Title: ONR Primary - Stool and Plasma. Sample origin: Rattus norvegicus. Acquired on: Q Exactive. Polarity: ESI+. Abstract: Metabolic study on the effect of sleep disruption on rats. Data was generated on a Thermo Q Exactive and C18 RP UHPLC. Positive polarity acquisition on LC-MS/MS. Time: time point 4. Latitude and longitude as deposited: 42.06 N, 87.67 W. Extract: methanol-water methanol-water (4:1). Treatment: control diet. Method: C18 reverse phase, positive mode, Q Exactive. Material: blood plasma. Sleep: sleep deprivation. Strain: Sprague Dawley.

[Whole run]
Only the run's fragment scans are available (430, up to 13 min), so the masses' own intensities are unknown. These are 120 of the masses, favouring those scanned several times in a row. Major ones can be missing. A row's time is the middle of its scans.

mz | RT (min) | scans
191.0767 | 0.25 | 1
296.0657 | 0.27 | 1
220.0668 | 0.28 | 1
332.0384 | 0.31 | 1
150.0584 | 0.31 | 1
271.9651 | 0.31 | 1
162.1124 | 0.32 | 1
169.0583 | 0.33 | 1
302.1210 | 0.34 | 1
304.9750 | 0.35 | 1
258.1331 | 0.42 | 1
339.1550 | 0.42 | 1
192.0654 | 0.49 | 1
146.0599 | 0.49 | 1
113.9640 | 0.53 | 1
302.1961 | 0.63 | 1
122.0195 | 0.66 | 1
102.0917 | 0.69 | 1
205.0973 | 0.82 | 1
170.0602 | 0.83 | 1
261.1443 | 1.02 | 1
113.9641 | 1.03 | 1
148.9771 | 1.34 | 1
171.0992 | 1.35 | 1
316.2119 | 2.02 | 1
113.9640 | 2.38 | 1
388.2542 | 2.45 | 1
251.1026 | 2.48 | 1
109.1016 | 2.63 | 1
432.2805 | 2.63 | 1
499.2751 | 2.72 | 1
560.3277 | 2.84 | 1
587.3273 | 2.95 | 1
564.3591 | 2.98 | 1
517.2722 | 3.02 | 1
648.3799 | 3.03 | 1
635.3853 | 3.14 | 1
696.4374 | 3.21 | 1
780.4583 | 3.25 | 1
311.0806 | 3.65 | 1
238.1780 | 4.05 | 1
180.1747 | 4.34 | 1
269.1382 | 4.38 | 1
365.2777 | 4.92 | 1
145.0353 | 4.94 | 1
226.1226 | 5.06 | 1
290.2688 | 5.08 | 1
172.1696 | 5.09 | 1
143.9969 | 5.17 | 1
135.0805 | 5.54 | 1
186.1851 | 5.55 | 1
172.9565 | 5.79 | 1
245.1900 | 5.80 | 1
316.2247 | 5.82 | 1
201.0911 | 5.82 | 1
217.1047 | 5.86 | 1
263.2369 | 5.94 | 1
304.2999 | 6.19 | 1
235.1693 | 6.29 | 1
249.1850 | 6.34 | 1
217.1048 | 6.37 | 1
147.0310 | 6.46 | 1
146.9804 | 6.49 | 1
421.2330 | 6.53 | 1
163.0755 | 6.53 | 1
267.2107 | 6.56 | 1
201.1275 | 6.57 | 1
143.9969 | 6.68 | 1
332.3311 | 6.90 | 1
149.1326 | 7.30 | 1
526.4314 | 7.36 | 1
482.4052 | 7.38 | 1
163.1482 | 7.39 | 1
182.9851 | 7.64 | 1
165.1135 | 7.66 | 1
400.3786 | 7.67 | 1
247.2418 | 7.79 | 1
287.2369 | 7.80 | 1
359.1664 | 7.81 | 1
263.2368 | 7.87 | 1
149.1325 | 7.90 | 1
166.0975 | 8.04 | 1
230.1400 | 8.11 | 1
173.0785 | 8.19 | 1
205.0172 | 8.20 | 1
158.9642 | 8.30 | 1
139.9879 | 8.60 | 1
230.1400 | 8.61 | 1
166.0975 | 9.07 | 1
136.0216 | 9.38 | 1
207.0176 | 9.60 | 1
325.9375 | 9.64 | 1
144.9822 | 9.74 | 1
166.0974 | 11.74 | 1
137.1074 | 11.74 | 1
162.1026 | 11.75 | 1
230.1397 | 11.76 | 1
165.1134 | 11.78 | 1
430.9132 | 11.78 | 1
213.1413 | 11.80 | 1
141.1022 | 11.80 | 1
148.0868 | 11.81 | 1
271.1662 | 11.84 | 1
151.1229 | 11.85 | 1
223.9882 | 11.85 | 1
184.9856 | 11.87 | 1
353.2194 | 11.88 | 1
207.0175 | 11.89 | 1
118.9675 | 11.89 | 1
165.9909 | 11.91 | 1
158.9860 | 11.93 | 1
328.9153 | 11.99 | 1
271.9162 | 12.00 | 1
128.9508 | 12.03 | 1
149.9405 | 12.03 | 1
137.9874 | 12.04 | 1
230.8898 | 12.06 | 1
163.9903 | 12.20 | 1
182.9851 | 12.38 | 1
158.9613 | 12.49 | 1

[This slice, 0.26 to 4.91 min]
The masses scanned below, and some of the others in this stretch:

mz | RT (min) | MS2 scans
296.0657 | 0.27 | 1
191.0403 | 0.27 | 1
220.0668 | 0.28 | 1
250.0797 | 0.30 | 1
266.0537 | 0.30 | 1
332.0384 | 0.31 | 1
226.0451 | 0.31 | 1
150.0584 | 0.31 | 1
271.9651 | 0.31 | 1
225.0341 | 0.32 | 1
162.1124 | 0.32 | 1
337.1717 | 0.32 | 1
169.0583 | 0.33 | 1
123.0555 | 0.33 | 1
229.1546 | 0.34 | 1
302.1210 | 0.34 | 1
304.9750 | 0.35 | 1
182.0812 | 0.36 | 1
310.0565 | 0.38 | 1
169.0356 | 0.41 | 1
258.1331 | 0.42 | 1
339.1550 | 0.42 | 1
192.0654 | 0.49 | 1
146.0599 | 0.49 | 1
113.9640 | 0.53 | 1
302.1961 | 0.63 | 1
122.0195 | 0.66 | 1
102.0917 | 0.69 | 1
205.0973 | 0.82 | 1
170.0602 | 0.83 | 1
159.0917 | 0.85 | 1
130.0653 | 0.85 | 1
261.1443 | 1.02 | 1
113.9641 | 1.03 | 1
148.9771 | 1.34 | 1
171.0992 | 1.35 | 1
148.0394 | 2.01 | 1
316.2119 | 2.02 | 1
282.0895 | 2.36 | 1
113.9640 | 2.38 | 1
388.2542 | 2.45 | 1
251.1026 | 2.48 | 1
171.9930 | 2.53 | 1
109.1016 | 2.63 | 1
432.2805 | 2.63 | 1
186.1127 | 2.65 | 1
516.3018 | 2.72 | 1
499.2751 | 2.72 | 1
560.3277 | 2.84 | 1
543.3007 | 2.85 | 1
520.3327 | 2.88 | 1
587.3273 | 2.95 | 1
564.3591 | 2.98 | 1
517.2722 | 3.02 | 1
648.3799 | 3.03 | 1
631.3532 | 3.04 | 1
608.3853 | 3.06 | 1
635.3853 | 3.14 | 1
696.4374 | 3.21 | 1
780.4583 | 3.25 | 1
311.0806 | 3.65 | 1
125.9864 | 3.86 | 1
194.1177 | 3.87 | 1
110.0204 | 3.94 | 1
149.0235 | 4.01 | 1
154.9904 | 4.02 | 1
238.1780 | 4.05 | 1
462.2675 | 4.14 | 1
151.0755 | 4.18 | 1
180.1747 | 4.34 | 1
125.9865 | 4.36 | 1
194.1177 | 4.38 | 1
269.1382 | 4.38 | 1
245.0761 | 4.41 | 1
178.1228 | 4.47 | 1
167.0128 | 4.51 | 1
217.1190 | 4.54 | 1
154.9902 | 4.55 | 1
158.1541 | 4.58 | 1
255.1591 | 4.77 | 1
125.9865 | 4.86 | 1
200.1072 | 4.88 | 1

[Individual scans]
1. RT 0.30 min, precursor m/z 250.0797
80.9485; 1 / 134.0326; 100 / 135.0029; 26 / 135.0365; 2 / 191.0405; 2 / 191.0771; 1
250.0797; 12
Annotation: [M+Na]+ of C9H13N3O4; a weak lead is Deoxycytidine, N=c1ccn(C2CC(O)C(CO)O2)c(O)n1 or something close to it. (p = 0.56).
Peaks:
  m/z 134.0326 C4H5N3NaO+
  m/z 250.0797 C9H13N3NaO4+ (precursor)
Ranked candidates for C9H13N3O4 [M+Na]+:
  Deoxycytidine, N=c1ccn(C2CC(O)C(CO)O2)c(O)n1 (0.49)
  something else (0.51)

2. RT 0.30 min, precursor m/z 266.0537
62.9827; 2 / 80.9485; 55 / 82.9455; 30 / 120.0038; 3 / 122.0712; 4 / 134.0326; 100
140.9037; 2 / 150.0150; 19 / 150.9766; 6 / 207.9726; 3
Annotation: Elutes with scan 1, and the two masses fit one molecule, C9H13N3O4, as [M+Na]+ there and [M+K]+ here. The ion is then C9H13KN3O4+.

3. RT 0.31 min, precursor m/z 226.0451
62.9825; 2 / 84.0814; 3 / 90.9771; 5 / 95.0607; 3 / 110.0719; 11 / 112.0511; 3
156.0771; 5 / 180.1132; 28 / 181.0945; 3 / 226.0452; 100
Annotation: Fragments with one fitting formula: 112.0511 C4H6N3O+, 95.0607 C5H7N2+. No confident formula. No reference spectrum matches.

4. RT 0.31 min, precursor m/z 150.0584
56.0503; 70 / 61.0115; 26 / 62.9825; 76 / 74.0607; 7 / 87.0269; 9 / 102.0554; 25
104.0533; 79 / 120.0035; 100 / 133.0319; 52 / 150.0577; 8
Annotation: Tentatively Methionine, CSCCC(N)C(=O)O (C5H11NO2S, [M+H]+). (p = 0.65). Class: Carboxylic acids and derivatives.
Peaks:
  m/z 56.0503 C3H6N+ loss of C2H6O2S
  m/z 61.0115 C2H5S+ loss of C3H7NO2
  m/z 74.0607 C3H8NO+ loss of C2H4OS
  m/z 87.0269 C4H7S+ loss of CH5NO2
  m/z 102.0554 C4H8NO2+ loss of CH4S
  m/z 104.0533 C4H10NS+ loss of CH2O2
  m/z 133.0319 C5H9O2S+ loss of NH3
  m/z 150.0577 C5H12NO2S+ (precursor)
Ranked candidates for C5H11NO2S [M+H]+:
  Methionine, CSCCC(N)C(=O)O (0.65)
  something else (0.35)

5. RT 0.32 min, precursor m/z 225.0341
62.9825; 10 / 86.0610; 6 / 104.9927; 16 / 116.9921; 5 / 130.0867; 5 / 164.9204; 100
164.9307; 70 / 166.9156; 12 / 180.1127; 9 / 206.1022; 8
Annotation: Reads as inorganic or metal-containing ion. (p = 0.80)

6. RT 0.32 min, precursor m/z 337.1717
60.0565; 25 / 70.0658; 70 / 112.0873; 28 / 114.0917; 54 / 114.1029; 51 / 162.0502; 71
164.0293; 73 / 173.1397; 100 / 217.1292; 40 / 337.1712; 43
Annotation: Likely formula C12H24N4O7 ([M+H]+, ion C12H25N4O7+). This scan alone may not settle the call. (p = 0.92).
Peaks:
  m/z 70.0658 C4H8N+
  m/z 112.0873 C5H10N3+
  m/z 114.0917 C6H12NO+
  m/z 114.1029 C5H12N3+
  m/z 173.1397 C7H17N4O+
  m/z 217.1292 C8H17N4O3+
  m/z 337.1712 C12H25N4O7+ (precursor)
Ranked candidates for C12H24N4O7 [M+H]+:
  N2-Fructopyranosylarginine, N=C(N)NCCCC(NCC1(O)OCC(O)C(O)C1O)C(=O)O (0.09)
  NC(N)=NCCCC(NCC(=O)C(O)C(O)C(O)CO)C(=O)O (0.05)
  NC(N)=NCCCC(NC1C(O)OC(CO)C(O)C1O)C(=O)O (0.03)
  something else (0.83)

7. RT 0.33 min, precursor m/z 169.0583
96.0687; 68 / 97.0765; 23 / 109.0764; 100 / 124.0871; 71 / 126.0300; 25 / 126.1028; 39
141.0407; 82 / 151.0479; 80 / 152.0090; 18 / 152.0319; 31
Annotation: The ion is C5H10N2NaO3+. (p = 0.97). Class: Carboxylic acids and derivatives.
Peaks:
  m/z 151.0479 C5H8N2NaO2+ loss of H2O
  m/z 152.0319 C5H7NNaO3+ loss of NH3

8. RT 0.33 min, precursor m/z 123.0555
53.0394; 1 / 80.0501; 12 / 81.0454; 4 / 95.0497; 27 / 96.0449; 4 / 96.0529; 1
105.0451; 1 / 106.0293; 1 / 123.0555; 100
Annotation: Best structure, with high confidence: Nicotinamide, NC(=O)c1cccnc1 (C6H6N2O, [M+H]+).

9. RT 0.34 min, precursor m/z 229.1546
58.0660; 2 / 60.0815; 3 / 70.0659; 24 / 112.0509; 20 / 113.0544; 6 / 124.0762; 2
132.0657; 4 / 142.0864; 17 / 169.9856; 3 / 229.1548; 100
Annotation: [M]+ of C11H21N2O3, probably Tmap, CC(C(=O)N1CCCC1C(=O)[O-])[N+](C)(C)C. (p = 0.71).
Peaks:
  m/z 58.0660 C3H8N+
  m/z 60.0815 C3H10N+ protonated trimethylamine
  m/z 70.0659 C4H8N+ pyrrolinium (proline/pyrrolidine immonium)
  m/z 124.0762 C7H10NO+
  m/z 132.0657 C5H10NO3+ loss of C6H11N
  m/z 142.0864 C7H12NO2+ loss of C4H9NO
  m/z 229.1548 C11H21N2O3+ (precursor)
Ranked candidates for C11H20N2O3 [M]+:
  Tmap, CC(C(=O)N1CCCC1C(=O)[O-])[N+](C)(C)C (0.71)
  something else (0.29)

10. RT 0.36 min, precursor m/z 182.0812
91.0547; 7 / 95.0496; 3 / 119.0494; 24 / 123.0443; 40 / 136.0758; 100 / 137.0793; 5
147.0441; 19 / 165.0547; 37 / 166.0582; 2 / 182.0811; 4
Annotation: Neutral formula C9H11NO3 ([M+H]+); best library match Tyrosine, SMILES NC(Cc1ccc(O)cc1)C(=O)O.
Peaks:
  m/z 91.0547 C7H7+ loss of C2H5NO3
  m/z 95.0496 C6H7O+ loss of C3H5NO2
  m/z 119.0494 C8H7O+ loss of CH5NO2
  m/z 123.0443 C7H7O2+ loss of C2H5NO
  m/z 136.0758 C8H10NO+ loss of CH2O2
  m/z 147.0441 C9H7O2+ loss of H2O + NH3
  m/z 165.0547 C9H9O3+ loss of NH3
  m/z 182.0811 C9H12NO3+ (precursor)

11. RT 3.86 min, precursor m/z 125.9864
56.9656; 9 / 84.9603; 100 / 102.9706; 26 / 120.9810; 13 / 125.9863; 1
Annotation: Probably not a sample metabolite as such: calcium adduct ion, CaC3H4NO2+. (p = 0.65)

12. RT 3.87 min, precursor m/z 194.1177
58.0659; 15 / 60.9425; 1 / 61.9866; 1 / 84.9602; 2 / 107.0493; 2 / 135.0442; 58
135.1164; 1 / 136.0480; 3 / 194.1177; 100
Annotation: Tentatively (4-carboxyphenyl)methyl-trimethylazanium, C[N+](C)(C)Cc1ccc(C(=O)O)cc1 (C11H16NO2, [M]+). (p = 0.57).
Peaks:
  m/z 58.0659 C3H8N+
  m/z 107.0493 C7H7O+ loss of C4H9NO
  m/z 135.0442 C8H7O2+ loss of C3H9N
  m/z 194.1177 C11H16NO2+ (precursor)
Ranked candidates for C11H16NO2 [M]+:
  (4-carboxyphenyl)methyl-trimethylazanium, C[N+](C)(C)Cc1ccc(C(=O)O)cc1 (0.57)
  (3-carboxyphenyl)methyl-trimethylazanium, C[N+](C)(C)Cc1cccc(C(=O)O)c1 (0.06)
  something else (0.37)

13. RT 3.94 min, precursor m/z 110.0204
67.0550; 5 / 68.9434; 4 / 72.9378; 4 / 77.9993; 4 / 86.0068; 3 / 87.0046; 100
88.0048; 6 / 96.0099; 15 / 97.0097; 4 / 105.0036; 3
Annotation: Reads as inorganic or metal-containing ion. This scan alone may not settle the call. (p = 0.90)

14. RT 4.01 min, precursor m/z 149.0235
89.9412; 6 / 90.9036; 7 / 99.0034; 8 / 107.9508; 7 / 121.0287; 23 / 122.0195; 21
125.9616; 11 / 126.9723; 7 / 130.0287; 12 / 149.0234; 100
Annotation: Best ion formula, uncertain: C8H5O3+. This scan alone may not settle the call.

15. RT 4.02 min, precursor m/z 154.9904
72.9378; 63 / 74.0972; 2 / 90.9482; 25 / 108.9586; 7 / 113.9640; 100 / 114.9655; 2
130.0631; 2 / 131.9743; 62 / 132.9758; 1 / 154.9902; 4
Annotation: Reads as inorganic or metal-containing ion. (p = 0.80)

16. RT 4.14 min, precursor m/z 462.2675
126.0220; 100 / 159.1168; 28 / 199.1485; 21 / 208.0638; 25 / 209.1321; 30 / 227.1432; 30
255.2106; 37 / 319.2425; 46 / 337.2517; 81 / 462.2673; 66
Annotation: Best ion formula, uncertain: C26H40NO4S+. (p = 0.64).
Peaks:
  m/z 126.0220 C2H8NO3S+
  m/z 159.1168 C12H15+
  m/z 199.1485 C15H19+
  m/z 208.0638 C7H14NO4S+
  m/z 209.1321 C16H17+
  m/z 227.1432 C16H19O+
  m/z 255.2106 C19H27+
  m/z 319.2425 C24H31+
  m/z 462.2673 C26H40NO4S+ (precursor)

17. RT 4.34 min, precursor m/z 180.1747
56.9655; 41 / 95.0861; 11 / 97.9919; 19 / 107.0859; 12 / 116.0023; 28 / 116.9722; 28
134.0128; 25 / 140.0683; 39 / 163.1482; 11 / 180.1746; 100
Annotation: The ion is C12H22N+. This scan alone may not settle the call. Some main peaks are unassigned, so the spectrum may be mixed.

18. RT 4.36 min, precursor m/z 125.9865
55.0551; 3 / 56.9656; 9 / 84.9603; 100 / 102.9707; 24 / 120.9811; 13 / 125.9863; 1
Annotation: Probably not a sample metabolite as such: calcium adduct ion, CaC3H4NO2+. (p = 0.65)

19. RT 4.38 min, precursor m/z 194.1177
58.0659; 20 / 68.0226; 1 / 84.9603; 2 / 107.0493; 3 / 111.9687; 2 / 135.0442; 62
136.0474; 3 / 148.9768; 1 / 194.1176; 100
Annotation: Tentatively (4-carboxyphenyl)methyl-trimethylazanium, C[N+](C)(C)Cc1ccc(C(=O)O)cc1 (C11H16NO2, [M]+). (p = 0.58).
Peaks:
  m/z 58.0659 C3H8N+
  m/z 107.0493 C7H7O+ loss of C4H9NO
  m/z 135.0442 C8H7O2+ loss of C3H9N
  m/z 194.1176 C11H16NO2+ (precursor)
Ranked candidates for C11H16NO2 [M]+:
  (4-carboxyphenyl)methyl-trimethylazanium, C[N+](C)(C)Cc1ccc(C(=O)O)cc1 (0.58)
  (3-carboxyphenyl)methyl-trimethylazanium, C[N+](C)(C)Cc1cccc(C(=O)O)c1 (0.06)
  something else (0.36)

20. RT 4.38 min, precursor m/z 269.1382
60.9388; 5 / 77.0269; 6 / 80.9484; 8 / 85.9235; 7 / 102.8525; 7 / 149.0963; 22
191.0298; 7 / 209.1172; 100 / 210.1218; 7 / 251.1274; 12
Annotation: Likely formula C14H20O5 ([M+H]+, ion C14H21O5+). This scan alone may not settle the call. (p = 0.86).
Peaks:
  m/z 149.0963 C10H13O+
  m/z 209.1172 C12H17O3+ loss of C2H4O2
  m/z 251.1274 C14H19O4+ loss of H2O
Ranked candidates for C14H20O5 [M+H]+:
  CCCCCc1oc(CCC(=O)O)c(C(=O)O)c1C (0.10)
  (3-acetyloxy-5-hydroxy-1-adamantyl) acetate, CC(=O)OC12CC3CC(O)(C1)CC(OC(C)=O)(C3)C2 (0.05)
  something else (0.85)

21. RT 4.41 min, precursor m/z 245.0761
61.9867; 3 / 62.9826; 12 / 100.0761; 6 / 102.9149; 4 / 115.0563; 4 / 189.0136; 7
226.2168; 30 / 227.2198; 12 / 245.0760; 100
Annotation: Losses from the precursor: C4H8 to 189.0136. Fragments with one fitting formula: 100.0761 C5H10NO+. No confident formula. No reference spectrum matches.

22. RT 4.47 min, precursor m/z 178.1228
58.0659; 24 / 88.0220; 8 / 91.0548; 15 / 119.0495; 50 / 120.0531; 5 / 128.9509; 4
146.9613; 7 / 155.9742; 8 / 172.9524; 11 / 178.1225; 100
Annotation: The ion is C11H16NO+. This scan alone may not settle the call. (p = 0.98).
Peaks:
  m/z 58.0659 C3H8N+
  m/z 91.0548 C7H7+ loss of C4H9NO
  m/z 119.0495 C8H7O+ loss of C3H9N
  m/z 178.1225 C11H16NO+ (precursor)
Ranked candidates for C11H16NO [M]+:
  (2-formylphenyl)methyl-trimethylazanium, C[N+](C)(C)Cc1ccccc1C=O (0.21)
  trimethyl(phenacyl)azanium, C[N+](C)(C)CC(=O)c1ccccc1 (0.12)
  (3-formylphenyl)methyl-trimethylazanium, C[N+](C)(C)Cc1cccc(C=O)c1 (0.09)
  (4-formylphenyl)methyl-trimethylazanium, C[N+](C)(C)Cc1ccc(C=O)cc1 (0.05)
  something else (0.53)

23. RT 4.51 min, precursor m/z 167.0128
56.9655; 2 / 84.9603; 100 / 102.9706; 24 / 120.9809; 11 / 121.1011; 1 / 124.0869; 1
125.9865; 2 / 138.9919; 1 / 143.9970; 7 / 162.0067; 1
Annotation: Reads as inorganic or metal-containing ion. (p = 0.80)

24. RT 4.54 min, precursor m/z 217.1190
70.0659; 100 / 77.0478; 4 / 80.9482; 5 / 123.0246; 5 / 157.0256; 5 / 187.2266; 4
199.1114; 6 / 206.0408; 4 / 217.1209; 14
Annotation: Best ion formula, uncertain: C9H17N2O4+. This scan alone may not settle the call. (p = 0.73).
Peaks:
  m/z 70.0659 C4H8N+
  m/z 217.1209 C9H17N2O4+ (precursor)
Ranked candidates for C9H16N2O4 [M+H]+:
  prolylthreonine, CC(O)C(NC(=O)C1CCCN1)C(=O)O (0.45)
  something else (0.55)

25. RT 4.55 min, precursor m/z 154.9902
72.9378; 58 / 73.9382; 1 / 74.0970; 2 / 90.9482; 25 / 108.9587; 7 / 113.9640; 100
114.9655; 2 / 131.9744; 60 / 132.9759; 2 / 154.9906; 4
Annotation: Reads as inorganic or metal-containing ion. (p = 0.80)

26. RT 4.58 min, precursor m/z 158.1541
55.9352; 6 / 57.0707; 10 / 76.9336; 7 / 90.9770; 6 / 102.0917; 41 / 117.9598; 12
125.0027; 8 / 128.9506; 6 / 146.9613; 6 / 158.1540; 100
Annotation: Likely formula C9H19NO ([M+H]+, ion C9H20NO+).

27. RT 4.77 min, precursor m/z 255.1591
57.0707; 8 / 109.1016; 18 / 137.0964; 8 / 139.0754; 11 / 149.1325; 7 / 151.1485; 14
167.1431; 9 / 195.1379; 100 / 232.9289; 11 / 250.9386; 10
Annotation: Likely formula C14H22O4 ([M+H]+, ion C14H23O4+). (p = 0.89).
Peaks:
  m/z 57.0707 C4H9+
  m/z 109.1016 C8H13+
  m/z 137.0964 C9H13O+
  m/z 139.0754 C8H11O2+
  m/z 149.1325 C11H17+
  m/z 151.1485 C11H19+
  m/z 167.1431 C11H19O+ loss of C3H4O3
  m/z 195.1379 C12H19O2+ loss of C2H4O2

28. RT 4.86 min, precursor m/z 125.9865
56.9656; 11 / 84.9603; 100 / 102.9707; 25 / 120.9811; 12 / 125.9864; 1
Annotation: Probably not a sample metabolite as such: calcium adduct ion, CaC3H4NO2+. (p = 0.65)

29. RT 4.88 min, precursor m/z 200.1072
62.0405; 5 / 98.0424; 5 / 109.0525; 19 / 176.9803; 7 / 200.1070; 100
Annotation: Likely formula C13H13NO ([M+H]+, ion C13H14NO+). (p = 0.85).
Peaks:
  m/z 109.0525 C6H7NO+•
  m/z 200.1070 C13H14NO+ (precursor)
Ranked candidates for C13H13NO [M+H]+:
  4-(2-phenylethyl)-1H-pyridin-2-one, O=c1cc(CCc2ccccc2)cc[nH]1 (0.07)
  4-(cyclohepta-1,3,6-trien-1-ylmethyl)-1H-pyridin-2-one, O=c1cc(CC2=CC=CCC=C2)cc[nH]1 (0.04)
  4-benzyl-3-methoxypyridine, COc1cnccc1Cc1ccccc1 (0.04)
  something else (0.85)

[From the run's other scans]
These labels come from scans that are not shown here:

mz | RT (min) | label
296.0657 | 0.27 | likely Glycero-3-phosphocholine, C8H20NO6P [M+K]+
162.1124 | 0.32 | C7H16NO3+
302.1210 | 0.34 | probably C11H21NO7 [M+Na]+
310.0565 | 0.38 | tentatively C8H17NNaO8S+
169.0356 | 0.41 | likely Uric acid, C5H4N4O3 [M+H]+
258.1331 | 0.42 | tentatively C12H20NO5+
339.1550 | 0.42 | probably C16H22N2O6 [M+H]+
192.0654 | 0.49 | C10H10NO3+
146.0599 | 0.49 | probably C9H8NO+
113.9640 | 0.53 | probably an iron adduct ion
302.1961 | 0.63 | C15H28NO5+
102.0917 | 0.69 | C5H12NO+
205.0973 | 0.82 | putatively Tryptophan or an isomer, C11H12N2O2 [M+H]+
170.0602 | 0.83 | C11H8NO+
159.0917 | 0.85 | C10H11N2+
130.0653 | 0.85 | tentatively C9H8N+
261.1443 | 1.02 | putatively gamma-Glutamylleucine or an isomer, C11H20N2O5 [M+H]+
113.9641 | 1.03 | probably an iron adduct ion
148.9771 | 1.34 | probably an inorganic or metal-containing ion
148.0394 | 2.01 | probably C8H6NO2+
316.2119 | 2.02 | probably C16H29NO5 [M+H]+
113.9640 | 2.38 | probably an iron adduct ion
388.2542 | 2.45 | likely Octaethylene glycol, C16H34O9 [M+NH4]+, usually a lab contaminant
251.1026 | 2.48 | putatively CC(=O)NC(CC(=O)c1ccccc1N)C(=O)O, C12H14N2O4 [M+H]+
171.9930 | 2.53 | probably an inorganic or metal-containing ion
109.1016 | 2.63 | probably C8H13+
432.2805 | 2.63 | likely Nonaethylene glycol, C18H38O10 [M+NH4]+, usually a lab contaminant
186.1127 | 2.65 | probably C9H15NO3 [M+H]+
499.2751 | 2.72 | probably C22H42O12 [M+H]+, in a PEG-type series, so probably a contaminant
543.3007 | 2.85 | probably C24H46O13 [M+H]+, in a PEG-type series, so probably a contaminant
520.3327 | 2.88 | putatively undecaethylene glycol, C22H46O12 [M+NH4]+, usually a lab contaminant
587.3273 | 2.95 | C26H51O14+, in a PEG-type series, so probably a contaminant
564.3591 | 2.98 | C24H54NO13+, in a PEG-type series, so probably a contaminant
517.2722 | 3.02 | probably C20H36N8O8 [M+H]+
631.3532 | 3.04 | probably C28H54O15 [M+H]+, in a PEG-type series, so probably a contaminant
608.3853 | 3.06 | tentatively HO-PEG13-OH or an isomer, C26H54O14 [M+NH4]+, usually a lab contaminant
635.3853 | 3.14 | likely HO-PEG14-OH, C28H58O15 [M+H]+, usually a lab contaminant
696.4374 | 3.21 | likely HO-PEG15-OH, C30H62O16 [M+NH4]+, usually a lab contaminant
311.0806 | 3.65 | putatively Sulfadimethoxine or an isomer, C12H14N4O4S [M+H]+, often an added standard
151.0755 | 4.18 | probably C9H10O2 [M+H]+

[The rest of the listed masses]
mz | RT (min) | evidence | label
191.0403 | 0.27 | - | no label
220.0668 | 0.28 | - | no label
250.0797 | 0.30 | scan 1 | tentatively Deoxycytidine or an isomer, C9H13N3O4 [M+Na]+
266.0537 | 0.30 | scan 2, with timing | probably [M+K]+ of the molecule that gives 250.0797 (tentatively Deoxycytidine or an isomer)
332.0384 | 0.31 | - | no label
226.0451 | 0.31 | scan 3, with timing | probably [M+2Na-H]+ of the molecule that gives 182.0812 (putatively Tyrosine)
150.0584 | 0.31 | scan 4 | tentatively Methionine, C5H11NO2S [M+H]+
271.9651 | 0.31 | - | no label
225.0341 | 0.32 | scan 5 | probably an inorganic or metal-containing ion
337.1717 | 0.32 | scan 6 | probably C12H24N4O7 [M+H]+
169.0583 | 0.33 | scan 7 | C5H10N2NaO3+
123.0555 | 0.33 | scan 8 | likely Nicotinamide, C6H6N2O [M+H]+
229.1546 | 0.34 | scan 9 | likely Tmap, C11H21N2O3 [M]+
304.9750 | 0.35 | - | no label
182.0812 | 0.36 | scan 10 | putatively Tyrosine, C9H11NO3 [M+H]+
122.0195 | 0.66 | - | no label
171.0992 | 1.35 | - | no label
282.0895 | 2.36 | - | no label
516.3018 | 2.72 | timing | probably [M+NH4]+ of the molecule that gives 499.2751 (C22H42O12), in a PEG-type series, so probably a contaminant
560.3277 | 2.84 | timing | probably [M+NH4]+ of the molecule that gives 543.3007 (C24H46O13), in a PEG-type series, so probably a contaminant
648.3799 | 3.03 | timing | probably [M+NH4]+ of the molecule that gives 631.3532 (C28H54O15), in a PEG-type series, so probably a contaminant
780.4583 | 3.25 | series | likely an ethoxylated polymer, one of a series with steps of C2H4O
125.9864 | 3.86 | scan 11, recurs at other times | probably a calcium adduct ion (perhaps background, or a peak's tail)
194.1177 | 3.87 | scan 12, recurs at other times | tentatively (4-carboxyphenyl)methyl-trimethylazanium, C11H16NO2 [M]+, usually a lab contaminant (perhaps background, or a peak's tail)
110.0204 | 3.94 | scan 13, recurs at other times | probably an inorganic or metal-containing ion (perhaps background, or a peak's tail)
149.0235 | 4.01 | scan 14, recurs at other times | tentatively C8H5O3+ (perhaps background, or a peak's tail)
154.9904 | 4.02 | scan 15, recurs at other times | probably an inorganic or metal-containing ion (perhaps background, or a peak's tail)
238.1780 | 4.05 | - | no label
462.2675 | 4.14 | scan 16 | tentatively C26H40NO4S+
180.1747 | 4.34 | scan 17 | probably C12H22N+ (the spectrum may be mixed)
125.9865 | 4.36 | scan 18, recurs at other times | probably a calcium adduct ion (perhaps background, or a peak's tail)
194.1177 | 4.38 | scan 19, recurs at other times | tentatively (4-carboxyphenyl)methyl-trimethylazanium, C11H16NO2 [M]+, usually a lab contaminant (perhaps background, or a peak's tail)
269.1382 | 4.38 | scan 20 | probably C14H20O5 [M+H]+
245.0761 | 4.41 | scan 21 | no label
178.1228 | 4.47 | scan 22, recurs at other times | probably C11H16NO+ (perhaps background, or a peak's tail)
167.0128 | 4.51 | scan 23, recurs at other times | probably an inorganic or metal-containing ion (perhaps background, or a peak's tail)
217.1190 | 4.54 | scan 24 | tentatively C9H17N2O4+
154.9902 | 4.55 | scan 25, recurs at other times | probably an inorganic or metal-containing ion (perhaps background, or a peak's tail)
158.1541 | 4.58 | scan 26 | probably C9H19NO [M+H]+
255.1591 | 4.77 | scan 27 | probably C14H22O4 [M+H]+
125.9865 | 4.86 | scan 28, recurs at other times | probably a calcium adduct ion (perhaps background, or a peak's tail)
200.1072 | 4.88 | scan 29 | probably C13H13NO [M+H]+

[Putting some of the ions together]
- At 0.30 min, 2 masses probably come from one molecule, tentatively Deoxycytidine or an isomer (C9H13N3O4): 250.0797 [M+Na]+ and 266.0537 [M+K]+.
- At 0.36 min, 2 masses probably come from one molecule, putatively Tyrosine (C9H11NO3): 182.0812 [M+H]+ and 226.0451 [M+2Na-H]+.
- At 2.72 min, 2 masses probably come from one molecule, C22H42O12, in a PEG-type series, so probably a contaminant: 499.2751 [M+H]+ and 516.3018 [M+NH4]+.
- At 2.85 min, 2 masses probably come from one molecule, C24H46O13, in a PEG-type series, so probably a contaminant: 543.3007 [M+H]+ and 560.3277 [M+NH4]+.
- At 3.04 min, 2 masses probably come from one molecule, C28H54O15, in a PEG-type series, so probably a contaminant: 631.3532 [M+H]+ and 648.3799 [M+NH4]+.